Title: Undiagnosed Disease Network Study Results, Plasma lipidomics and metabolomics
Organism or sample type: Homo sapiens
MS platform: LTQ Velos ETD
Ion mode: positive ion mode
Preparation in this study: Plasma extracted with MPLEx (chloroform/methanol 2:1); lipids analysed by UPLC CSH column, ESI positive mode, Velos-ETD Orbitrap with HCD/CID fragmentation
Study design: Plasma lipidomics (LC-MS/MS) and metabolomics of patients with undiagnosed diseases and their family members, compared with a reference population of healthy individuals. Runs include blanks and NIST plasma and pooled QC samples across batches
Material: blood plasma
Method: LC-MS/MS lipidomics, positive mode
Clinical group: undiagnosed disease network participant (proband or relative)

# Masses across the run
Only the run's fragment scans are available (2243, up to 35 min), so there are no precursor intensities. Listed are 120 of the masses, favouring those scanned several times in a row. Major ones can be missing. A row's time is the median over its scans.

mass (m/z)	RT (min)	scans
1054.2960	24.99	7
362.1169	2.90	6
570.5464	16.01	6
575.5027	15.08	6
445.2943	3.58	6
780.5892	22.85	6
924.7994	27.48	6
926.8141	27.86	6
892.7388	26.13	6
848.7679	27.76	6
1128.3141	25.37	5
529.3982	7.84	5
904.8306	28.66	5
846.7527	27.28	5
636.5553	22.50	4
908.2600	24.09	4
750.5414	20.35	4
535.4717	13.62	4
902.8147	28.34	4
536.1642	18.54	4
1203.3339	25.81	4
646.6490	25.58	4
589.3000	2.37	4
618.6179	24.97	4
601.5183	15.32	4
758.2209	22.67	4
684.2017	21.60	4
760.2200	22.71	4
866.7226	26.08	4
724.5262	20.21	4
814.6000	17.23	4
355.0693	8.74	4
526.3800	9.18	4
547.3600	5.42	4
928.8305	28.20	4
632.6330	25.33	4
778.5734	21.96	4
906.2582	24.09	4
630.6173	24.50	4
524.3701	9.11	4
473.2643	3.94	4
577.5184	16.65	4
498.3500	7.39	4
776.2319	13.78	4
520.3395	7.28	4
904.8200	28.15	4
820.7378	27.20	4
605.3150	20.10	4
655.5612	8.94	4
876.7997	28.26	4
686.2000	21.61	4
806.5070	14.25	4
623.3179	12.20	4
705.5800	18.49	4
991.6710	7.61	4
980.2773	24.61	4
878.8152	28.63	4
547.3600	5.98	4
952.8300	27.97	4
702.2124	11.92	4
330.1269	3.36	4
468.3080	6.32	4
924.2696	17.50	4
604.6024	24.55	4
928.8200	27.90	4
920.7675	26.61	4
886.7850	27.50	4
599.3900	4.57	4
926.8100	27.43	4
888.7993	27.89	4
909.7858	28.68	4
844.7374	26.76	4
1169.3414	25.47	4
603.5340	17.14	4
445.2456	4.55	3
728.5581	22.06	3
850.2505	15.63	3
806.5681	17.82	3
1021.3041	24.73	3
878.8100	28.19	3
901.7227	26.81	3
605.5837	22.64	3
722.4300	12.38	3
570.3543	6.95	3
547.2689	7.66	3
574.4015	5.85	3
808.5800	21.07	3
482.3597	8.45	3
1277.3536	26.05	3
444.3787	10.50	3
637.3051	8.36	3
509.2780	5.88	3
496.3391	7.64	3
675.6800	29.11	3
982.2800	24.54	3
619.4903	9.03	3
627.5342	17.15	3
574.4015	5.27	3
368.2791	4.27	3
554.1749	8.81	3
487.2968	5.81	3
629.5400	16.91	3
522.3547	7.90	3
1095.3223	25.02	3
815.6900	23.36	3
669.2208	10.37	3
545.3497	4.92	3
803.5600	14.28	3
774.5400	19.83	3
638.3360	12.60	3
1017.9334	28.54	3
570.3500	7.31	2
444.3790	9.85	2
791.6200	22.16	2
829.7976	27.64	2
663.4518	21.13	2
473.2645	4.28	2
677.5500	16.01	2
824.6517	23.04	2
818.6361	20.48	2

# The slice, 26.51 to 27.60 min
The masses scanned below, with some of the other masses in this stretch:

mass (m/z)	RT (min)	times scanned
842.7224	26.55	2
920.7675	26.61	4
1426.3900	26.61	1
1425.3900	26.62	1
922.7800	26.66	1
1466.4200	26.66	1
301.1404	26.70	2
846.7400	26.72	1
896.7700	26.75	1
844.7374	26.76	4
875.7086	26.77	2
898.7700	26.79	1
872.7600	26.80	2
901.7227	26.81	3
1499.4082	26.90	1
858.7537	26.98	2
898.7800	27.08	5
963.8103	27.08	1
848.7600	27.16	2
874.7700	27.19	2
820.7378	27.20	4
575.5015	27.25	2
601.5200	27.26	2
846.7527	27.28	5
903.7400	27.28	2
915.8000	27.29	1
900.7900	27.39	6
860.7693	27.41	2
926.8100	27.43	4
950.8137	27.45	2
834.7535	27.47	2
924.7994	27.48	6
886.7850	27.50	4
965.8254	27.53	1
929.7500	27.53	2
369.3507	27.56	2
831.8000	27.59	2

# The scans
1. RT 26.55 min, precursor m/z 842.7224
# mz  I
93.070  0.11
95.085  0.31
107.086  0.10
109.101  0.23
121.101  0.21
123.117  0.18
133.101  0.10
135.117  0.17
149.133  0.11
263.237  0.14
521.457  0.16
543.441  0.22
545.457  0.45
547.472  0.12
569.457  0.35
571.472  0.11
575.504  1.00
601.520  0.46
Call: Lipid: TG 50:5 (C53H92O6, [M+NH4]+).
Annotated peaks:
  601.520 C39H69O4+
  575.504 C37H67O4+
  571.472 C37H63O4+
  569.457 C37H61O4+
  547.472 C35H63O4+
  545.457 C35H61O4+
  543.441 C35H59O4+
  521.457 C33H61O4+
  263.237 C18H31O+
  149.133 C11H17+
  135.117 C10H15+
  133.101 C10H13+
  123.117 C9H15+
  121.101 C9H13+
  109.101 C8H13+
  107.086 C8H11+
  95.085 C7H11+
  93.070 C7H9+

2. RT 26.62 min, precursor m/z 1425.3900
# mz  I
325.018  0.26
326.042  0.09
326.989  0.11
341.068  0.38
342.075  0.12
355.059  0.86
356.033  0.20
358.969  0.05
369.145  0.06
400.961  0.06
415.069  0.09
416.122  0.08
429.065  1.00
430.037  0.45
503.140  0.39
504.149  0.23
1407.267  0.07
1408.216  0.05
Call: Reads as siloxane background ion. A better scan would help confirm this.

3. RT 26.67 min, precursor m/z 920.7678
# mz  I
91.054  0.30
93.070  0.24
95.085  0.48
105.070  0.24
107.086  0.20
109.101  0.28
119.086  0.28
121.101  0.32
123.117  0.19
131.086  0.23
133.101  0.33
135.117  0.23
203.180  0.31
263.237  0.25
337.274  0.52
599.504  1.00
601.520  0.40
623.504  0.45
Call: Lipid: TG 56:8 (C59H98O6, [M+NH4]+).
Annotated peaks:
  623.504 C41H67O4+
  601.520 C39H69O4+
  599.504 C39H67O4+
  337.274 C21H37O3+
  263.237 C18H31O+
  203.180 C15H23+
  135.117 C10H15+
  133.101 C10H13+
  131.086 C10H11+
  123.117 C9H15+
  121.101 C9H13+
  119.086 C9H11+
  109.101 C8H13+
  107.086 C8H11+
  105.070 C8H9+
  95.085 C7H11+
  93.070 C7H9+
  91.054 C7H7+

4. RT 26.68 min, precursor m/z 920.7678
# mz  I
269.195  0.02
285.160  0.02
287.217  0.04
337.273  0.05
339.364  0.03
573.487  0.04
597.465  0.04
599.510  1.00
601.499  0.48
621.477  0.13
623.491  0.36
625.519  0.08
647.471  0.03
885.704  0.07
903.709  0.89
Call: Composition C59H102NO6+; not identified further.
Annotated peaks:
  625.519 C41H69O4+
  623.491 C40H65NO4+•
  621.477 C40H63NO4+•
  601.499 C42H65O2+
  337.273 C21H37O3+

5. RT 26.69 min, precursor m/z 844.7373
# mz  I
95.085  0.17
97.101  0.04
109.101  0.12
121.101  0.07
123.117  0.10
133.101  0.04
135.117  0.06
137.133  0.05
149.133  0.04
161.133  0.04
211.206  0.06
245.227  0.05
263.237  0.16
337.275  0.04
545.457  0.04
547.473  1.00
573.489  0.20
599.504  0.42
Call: triacylglycerol; TG 50:4; C53H94O6; [M+NH4]+.
Annotated peaks:
  599.504 C39H67O4+
  573.489 C37H65O4+
  547.473 C35H63O4+
  545.457 C35H61O4+
  337.275 C21H37O3+
  263.237 C18H31O+
  245.227 C18H29+
  211.206 C14H27O+
  149.133 C11H17+
  137.133 C10H17+
  135.117 C10H15+
  123.117 C9H15+
  121.101 C9H13+
  109.101 C8H13+
  95.085 C7H11+

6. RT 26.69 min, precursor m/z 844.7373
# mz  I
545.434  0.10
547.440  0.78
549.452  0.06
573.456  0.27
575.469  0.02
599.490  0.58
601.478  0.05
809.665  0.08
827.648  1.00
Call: Composition C53H98NO6+; not identified further. A better scan would help confirm this.

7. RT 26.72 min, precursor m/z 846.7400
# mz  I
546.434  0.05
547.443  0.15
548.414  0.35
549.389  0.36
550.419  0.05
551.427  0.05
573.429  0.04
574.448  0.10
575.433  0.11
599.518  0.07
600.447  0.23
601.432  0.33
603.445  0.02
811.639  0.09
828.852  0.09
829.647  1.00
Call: Ion formula probably C53H98NO6+. What was isolated is the M+2 isotope of that ion.

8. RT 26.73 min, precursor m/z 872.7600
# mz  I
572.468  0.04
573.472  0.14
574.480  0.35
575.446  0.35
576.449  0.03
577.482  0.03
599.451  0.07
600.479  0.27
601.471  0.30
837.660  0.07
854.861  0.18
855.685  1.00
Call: Composition C55H100NO6+; not identified further. What was isolated is the M+2 isotope of that ion.

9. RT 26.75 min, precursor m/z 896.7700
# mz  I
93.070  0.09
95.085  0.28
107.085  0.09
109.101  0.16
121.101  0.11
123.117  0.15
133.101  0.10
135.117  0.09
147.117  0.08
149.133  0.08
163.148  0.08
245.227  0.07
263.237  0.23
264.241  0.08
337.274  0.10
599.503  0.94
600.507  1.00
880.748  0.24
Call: triacylglycerol; TG 54:6; C57H98O6; [M+NH4]+.
Annotated peaks:
  880.748 C57H100O6+•
  599.503 C39H67O4+
  337.274 C21H37O3+
  263.237 C18H31O+
  245.227 C18H29+
  163.148 C12H19+
  149.133 C11H17+
  147.117 C11H15+
  135.117 C10H15+
  133.101 C10H13+
  123.117 C9H15+
  121.101 C9H13+
  109.101 C8H13+
  107.085 C8H11+
  95.085 C7H11+
  93.070 C7H9+

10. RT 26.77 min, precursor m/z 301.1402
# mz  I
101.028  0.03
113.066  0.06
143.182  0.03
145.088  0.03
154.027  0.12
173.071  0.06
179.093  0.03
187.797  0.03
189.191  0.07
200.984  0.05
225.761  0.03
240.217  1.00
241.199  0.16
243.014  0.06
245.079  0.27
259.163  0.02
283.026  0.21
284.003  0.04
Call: Composition C16H22NaO4+; not identified further. Another ion of the same compound would help confirm this. Some main peaks are unassigned, so the spectrum may be mixed.

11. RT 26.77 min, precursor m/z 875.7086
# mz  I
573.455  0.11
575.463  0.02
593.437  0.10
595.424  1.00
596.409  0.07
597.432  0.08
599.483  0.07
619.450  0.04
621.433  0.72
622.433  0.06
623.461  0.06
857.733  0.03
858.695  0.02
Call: Composition C55H96NaO6+; not identified further. A better scan would help confirm this. Some main peaks are unassigned, so the spectrum may be mixed.

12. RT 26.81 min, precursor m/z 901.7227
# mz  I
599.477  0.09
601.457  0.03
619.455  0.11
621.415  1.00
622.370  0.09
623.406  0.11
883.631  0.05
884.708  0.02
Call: Elutes with scan 9, and the two masses fit one molecule, C57H98O6, as [M+NH4]+ there and [M+Na]+ here. The ion is then C57H98NaO6+.
Annotated peaks:
  621.415 C37H58NaO6+

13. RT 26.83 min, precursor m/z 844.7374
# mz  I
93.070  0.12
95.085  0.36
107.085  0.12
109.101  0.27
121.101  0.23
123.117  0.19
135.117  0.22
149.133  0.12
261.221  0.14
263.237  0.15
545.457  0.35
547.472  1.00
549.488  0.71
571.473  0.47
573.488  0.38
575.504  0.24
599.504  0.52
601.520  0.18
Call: triacylglycerol; TG 50:4; C53H94O6; [M+NH4]+.
Annotated peaks:
  601.520 C39H69O4+
  599.504 C39H67O4+
  575.504 C37H67O4+
  573.488 C37H65O4+
  571.473 C37H63O4+
  549.488 C35H65O4+
  547.472 C35H63O4+
  545.457 C35H61O4+
  263.237 C18H31O+
  261.221 C18H29O+
  149.133 C11H17+
  135.117 C10H15+
  123.117 C9H15+
  121.101 C9H13+
  109.101 C8H13+
  107.085 C8H11+
  95.085 C7H11+
  93.070 C7H9+

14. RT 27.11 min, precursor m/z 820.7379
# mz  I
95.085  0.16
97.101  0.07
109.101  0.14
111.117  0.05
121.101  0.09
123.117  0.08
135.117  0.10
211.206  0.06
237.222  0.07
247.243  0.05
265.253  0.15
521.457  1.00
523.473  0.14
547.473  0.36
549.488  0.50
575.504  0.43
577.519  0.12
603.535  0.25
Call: Lipid: TG 48:2 (C51H94O6, [M+NH4]+).
Annotated peaks:
  603.535 C39H71O4+
  577.519 C37H69O4+
  575.504 C37H67O4+
  549.488 C35H65O4+
  547.473 C35H63O4+
  523.473 C33H63O4+
  521.457 C33H61O4+
  265.253 C18H33O+
  247.243 C18H31+
  237.222 C16H29O+
  211.206 C14H27O+
  135.117 C10H15+
  123.117 C9H15+
  121.101 C9H13+
  111.117 C8H15+
  109.101 C8H13+
  97.101 C7H13+
  95.085 C7H11+

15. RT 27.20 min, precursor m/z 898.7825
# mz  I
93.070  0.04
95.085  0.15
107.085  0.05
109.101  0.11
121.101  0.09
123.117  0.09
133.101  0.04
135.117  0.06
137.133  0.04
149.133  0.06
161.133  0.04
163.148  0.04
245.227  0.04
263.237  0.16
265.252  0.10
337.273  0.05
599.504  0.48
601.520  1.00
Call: triacylglycerol; TG 54:5; C57H100O6; [M+NH4]+. Sum composition; the individual chains are not resolved.
Annotated peaks:
  601.520 C39H69O4+
  599.504 C39H67O4+
  337.273 C21H37O3+
  265.252 C18H33O+
  263.237 C18H31O+
  245.227 C18H29+
  149.133 C11H17+
  135.117 C10H15+
  123.117 C9H15+
  121.101 C9H13+
  109.101 C8H13+
  107.085 C8H11+
  95.085 C7H11+
  93.070 C7H9+

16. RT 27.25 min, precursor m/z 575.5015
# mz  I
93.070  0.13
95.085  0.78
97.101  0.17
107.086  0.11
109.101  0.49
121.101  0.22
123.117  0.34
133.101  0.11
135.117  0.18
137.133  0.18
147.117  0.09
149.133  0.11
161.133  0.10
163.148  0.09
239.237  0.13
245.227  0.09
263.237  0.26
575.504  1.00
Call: Ion C37H67O4+, likely [M+H-H2O]+ of C37H68O5; structure open.
Annotated peaks:
  575.504 C37H67O4+ precursor
  263.237 C18H31O+
  245.227 C18H29+
  239.237 C16H31O+
  163.148 C12H19+
  161.133 C12H17+
  149.133 C11H17+
  147.117 C11H15+
  137.133 C10H17+
  135.117 C10H15+
  133.101 C10H13+
  123.117 C9H15+
  121.101 C9H13+
  109.101 C8H13+
  107.086 C8H11+
  97.101 C7H13+
  95.085 C7H11+
  93.070 C7H9+

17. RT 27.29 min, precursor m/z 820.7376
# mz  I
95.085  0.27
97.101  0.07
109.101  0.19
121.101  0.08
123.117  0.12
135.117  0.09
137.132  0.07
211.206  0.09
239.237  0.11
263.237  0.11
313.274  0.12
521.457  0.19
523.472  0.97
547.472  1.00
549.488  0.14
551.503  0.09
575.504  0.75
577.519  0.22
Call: Level 3: TG 48:2 | C51H94O6 | [M+NH4]+.
Annotated peaks:
  577.519 C37H69O4+
  575.504 C37H67O4+
  551.503 C35H67O4+
  549.488 C35H65O4+
  547.472 C35H63O4+
  523.472 C33H63O4+
  521.457 C33H61O4+
  313.274 C19H37O3+
  263.237 C18H31O+
  239.237 C16H31O+
  211.206 C14H27O+
  137.132 C10H17+
  135.117 C10H15+
  123.117 C9H15+
  121.101 C9H13+
  109.101 C8H13+
  97.101 C7H13+
  95.085 C7H11+

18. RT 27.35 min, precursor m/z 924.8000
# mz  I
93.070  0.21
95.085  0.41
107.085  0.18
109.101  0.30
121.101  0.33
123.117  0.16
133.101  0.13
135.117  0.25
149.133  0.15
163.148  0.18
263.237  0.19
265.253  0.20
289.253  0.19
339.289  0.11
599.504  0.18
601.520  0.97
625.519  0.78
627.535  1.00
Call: Lipid: TG 56:6 (C59H102O6, [M+NH4]+).
Annotated peaks:
  627.535 C41H71O4+
  625.519 C41H69O4+
  601.520 C39H69O4+
  599.504 C39H67O4+
  339.289 C21H39O3+
  289.253 C20H33O+
  265.253 C18H33O+
  263.237 C18H31O+
  163.148 C12H19+
  149.133 C11H17+
  135.117 C10H15+
  133.101 C10H13+
  123.117 C9H15+
  121.101 C9H13+
  109.101 C8H13+
  107.085 C8H11+
  95.085 C7H11+
  93.070 C7H9+

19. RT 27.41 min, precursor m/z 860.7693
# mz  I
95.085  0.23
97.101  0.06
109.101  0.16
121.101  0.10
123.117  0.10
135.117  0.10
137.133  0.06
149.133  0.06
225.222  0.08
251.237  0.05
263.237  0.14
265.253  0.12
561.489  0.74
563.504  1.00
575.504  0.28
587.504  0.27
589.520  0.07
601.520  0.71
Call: [M+NH4]+ of TG 51:3, C54H98O6 (rule-based lipid annotation).
Annotated peaks:
  601.520 C39H69O4+
  589.520 C38H69O4+
  587.504 C38H67O4+
  575.504 C37H67O4+
  563.504 C36H67O4+
  561.489 C36H65O4+
  265.253 C18H33O+
  263.237 C18H31O+
  251.237 C17H31O+
  225.222 C15H29O+
  149.133 C11H17+
  137.133 C10H17+
  135.117 C10H15+
  123.117 C9H15+
  121.101 C9H13+
  109.101 C8H13+
  97.101 C7H13+
  95.085 C7H11+

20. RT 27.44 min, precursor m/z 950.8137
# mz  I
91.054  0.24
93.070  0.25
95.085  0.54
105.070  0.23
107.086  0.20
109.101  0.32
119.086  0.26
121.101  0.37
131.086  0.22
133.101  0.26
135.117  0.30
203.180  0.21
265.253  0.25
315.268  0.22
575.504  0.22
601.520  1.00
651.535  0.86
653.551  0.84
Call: triacylglycerol; TG 58:7; C61H104O6; [M+NH4]+.
Annotated peaks:
  653.551 C43H73O4+
  651.535 C43H71O4+
  601.520 C39H69O4+
  575.504 C37H67O4+
  315.268 C22H35O+
  265.253 C18H33O+
  203.180 C15H23+
  135.117 C10H15+
  133.101 C10H13+
  131.086 C10H11+
  121.101 C9H13+
  119.086 C9H11+
  109.101 C8H13+
  107.086 C8H11+
  105.070 C8H9+
  95.085 C7H11+
  93.070 C7H9+
  91.054 C7H7+

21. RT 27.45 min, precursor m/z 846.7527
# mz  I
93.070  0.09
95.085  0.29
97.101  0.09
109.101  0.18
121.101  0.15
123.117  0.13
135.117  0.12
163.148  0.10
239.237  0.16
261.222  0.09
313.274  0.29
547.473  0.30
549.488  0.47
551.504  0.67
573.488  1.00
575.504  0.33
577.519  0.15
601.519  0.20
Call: [M+NH4]+ of TG 50:3, C53H96O6 (rule-based lipid annotation).
Annotated peaks:
  601.519 C39H69O4+
  577.519 C37H69O4+
  575.504 C37H67O4+
  573.488 C37H65O4+
  551.504 C35H67O4+
  549.488 C35H65O4+
  547.473 C35H63O4+
  313.274 C19H37O3+
  261.222 C18H29O+
  239.237 C16H31O+
  163.148 C12H19+
  135.117 C10H15+
  123.117 C9H15+
  121.101 C9H13+
  109.101 C8H13+
  97.101 C7H13+
  95.085 C7H11+
  93.070 C7H9+

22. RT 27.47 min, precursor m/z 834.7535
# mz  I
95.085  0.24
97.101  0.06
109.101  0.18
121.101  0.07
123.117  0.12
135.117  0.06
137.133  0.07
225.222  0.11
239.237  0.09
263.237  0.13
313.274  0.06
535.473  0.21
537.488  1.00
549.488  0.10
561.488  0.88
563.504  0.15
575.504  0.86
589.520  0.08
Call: triacylglycerol; TG 49:2; C52H96O6; [M+NH4]+.
Annotated peaks:
  589.520 C38H69O4+
  575.504 C37H67O4+
  563.504 C36H67O4+
  561.488 C36H65O4+
  549.488 C35H65O4+
  537.488 C34H65O4+
  535.473 C34H63O4+
  313.274 C19H37O3+
  263.237 C18H31O+
  239.237 C16H31O+
  225.222 C15H29O+
  137.133 C10H17+
  135.117 C10H15+
  123.117 C9H15+
  121.101 C9H13+
  109.101 C8H13+
  97.101 C7H13+
  95.085 C7H11+

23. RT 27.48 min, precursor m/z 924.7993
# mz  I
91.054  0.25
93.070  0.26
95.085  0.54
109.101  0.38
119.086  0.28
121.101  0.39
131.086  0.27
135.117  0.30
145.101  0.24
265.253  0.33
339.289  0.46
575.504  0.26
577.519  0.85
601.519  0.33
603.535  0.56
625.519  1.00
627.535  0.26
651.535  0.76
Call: Level 3: TG 56:6 | C59H102O6 | [M+NH4]+.
Annotated peaks:
  651.535 C43H71O4+
  627.535 C41H71O4+
  625.519 C41H69O4+
  603.535 C39H71O4+
  601.519 C39H69O4+
  577.519 C37H69O4+
  575.504 C37H67O4+
  339.289 C21H39O3+
  265.253 C18H33O+
  145.101 C11H13+
  135.117 C10H15+
  131.086 C10H11+
  121.101 C9H13+
  119.086 C9H11+
  109.101 C8H13+
  95.085 C7H11+
  93.070 C7H9+
  91.054 C7H7+

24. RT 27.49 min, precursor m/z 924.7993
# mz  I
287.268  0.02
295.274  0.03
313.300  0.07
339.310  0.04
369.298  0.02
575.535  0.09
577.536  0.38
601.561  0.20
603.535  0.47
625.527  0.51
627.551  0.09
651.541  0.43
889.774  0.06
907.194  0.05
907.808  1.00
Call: Composition C59H106NO6+; not identified further. Likely class: Glycerolipids.
Annotated peaks:
  603.535 C39H71O4+
  601.561 C43H71N+•
  577.536 C41H69O+

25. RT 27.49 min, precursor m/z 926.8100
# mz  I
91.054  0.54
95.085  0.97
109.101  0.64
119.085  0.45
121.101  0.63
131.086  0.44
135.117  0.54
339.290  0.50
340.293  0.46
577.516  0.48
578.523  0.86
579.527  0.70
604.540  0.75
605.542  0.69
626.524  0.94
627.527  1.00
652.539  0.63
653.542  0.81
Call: Composition C59H106NO6+; not identified further. Likely class: Glycerolipids. What was isolated is the M+2 isotope of that ion.

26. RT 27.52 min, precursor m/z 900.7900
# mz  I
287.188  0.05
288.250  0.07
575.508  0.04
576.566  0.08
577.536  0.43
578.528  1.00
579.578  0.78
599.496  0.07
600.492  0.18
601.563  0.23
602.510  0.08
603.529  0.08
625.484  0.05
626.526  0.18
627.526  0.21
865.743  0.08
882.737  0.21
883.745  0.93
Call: Composition C57H104NO6+; not identified further. What was isolated is the M+2 isotope of that ion.

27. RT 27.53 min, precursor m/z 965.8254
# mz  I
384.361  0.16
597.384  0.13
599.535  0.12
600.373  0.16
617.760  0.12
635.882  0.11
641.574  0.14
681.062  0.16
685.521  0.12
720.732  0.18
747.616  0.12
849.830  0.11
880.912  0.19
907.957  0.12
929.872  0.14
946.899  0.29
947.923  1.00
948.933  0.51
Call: Ion formula probably C61H109N2O6+. Another ion of the same compound would help confirm this.

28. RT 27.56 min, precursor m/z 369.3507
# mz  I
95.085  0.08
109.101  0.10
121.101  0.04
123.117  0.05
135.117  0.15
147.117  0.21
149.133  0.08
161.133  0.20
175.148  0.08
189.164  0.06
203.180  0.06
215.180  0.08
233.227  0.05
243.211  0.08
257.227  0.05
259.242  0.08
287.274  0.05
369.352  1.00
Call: Composition C27H45+; not identified further. Likely class: Steroids and steroid derivatives.
Annotated peaks:
  369.352 C27H45+ precursor
  287.274 C21H35+ loss of C6H10
  259.242 C19H31+
  257.227 C19H29+
  243.211 C18H27+
  233.227 C17H29+
  215.180 C16H23+
  203.180 C15H23+
  189.164 C14H21+
  175.148 C13H19+
  161.133 C12H17+
  149.133 C11H17+
  147.117 C11H15+
  135.117 C10H15+
  123.117 C9H15+
  121.101 C9H13+
  109.101 C8H13+
  95.085 C7H11+

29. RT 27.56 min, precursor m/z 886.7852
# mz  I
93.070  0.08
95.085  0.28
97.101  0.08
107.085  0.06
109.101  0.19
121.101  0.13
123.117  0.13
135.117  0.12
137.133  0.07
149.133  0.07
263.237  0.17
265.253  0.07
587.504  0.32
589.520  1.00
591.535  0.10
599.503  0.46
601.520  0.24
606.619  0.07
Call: Lipid: TG 53:4 (C56H100O6, [M+NH4]+).
Annotated peaks:
  606.619 C40H80NO2+
  601.520 C39H69O4+
  599.503 C39H67O4+
  591.535 C38H71O4+
  589.520 C38H69O4+
  587.504 C38H67O4+
  265.253 C18H33O+
  263.237 C18H31O+
  149.133 C11H17+
  137.133 C10H17+
  135.117 C10H15+
  123.117 C9H15+
  121.101 C9H13+
  109.101 C8H13+
  107.085 C8H11+
  97.101 C7H13+
  95.085 C7H11+
  93.070 C7H9+

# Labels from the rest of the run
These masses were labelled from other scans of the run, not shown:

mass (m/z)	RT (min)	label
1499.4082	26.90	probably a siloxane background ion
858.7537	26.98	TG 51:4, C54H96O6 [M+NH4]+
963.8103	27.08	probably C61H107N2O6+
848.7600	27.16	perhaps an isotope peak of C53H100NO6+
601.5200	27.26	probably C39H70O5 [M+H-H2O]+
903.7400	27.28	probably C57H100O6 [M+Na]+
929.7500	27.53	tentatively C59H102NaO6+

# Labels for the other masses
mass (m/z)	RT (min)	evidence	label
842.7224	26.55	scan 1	TG 50:5, C53H92O6 [M+NH4]+
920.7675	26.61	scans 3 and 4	TG 56:8, C59H98O6 [M+NH4]+
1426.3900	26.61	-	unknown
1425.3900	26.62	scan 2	probably a siloxane background ion
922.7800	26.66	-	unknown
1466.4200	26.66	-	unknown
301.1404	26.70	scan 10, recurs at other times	probably C16H22NaO4+ (the spectrum may be mixed) (perhaps background, or a peak's tail)
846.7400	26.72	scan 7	perhaps an isotope peak of C53H98NO6+
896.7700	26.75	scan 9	TG 54:6, C57H98O6 [M+NH4]+
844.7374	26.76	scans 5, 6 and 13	TG 50:4, C53H94O6 [M+NH4]+
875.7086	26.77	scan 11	probably C55H96NaO6+ (the spectrum may be mixed)
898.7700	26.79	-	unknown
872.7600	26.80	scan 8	perhaps an isotope peak of C55H100NO6+
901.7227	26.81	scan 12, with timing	probably [M+Na]+ of the molecule that gives 896.7700 (TG 54:6)
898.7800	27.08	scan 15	TG 54:5, C57H100O6 [M+NH4]+
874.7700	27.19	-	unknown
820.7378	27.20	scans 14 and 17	TG 48:2, C51H94O6 [M+NH4]+
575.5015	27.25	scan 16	probably C37H68O5 [M+H-H2O]+
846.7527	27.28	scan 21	TG 50:3, C53H96O6 [M+NH4]+
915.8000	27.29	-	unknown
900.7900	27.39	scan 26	perhaps an isotope peak of C57H104NO6+
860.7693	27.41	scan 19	TG 51:3, C54H98O6 [M+NH4]+
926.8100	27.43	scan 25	perhaps an isotope peak of C59H106NO6+
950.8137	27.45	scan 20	TG 58:7, C61H104O6 [M+NH4]+
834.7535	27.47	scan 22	TG 49:2, C52H96O6 [M+NH4]+
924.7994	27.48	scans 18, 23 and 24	TG 56:6, C59H102O6 [M+NH4]+
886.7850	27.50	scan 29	TG 53:4, C56H100O6 [M+NH4]+
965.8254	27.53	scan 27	tentatively C61H109N2O6+
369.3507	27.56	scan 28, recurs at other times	C27H45+ (perhaps background, or a peak's tail)
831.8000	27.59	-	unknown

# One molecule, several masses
- At 26.75 min, 2 masses probably come from one molecule, TG 54:6 (C57H98O6): 896.7700 [M+NH4]+ and 901.7227 [M+Na]+.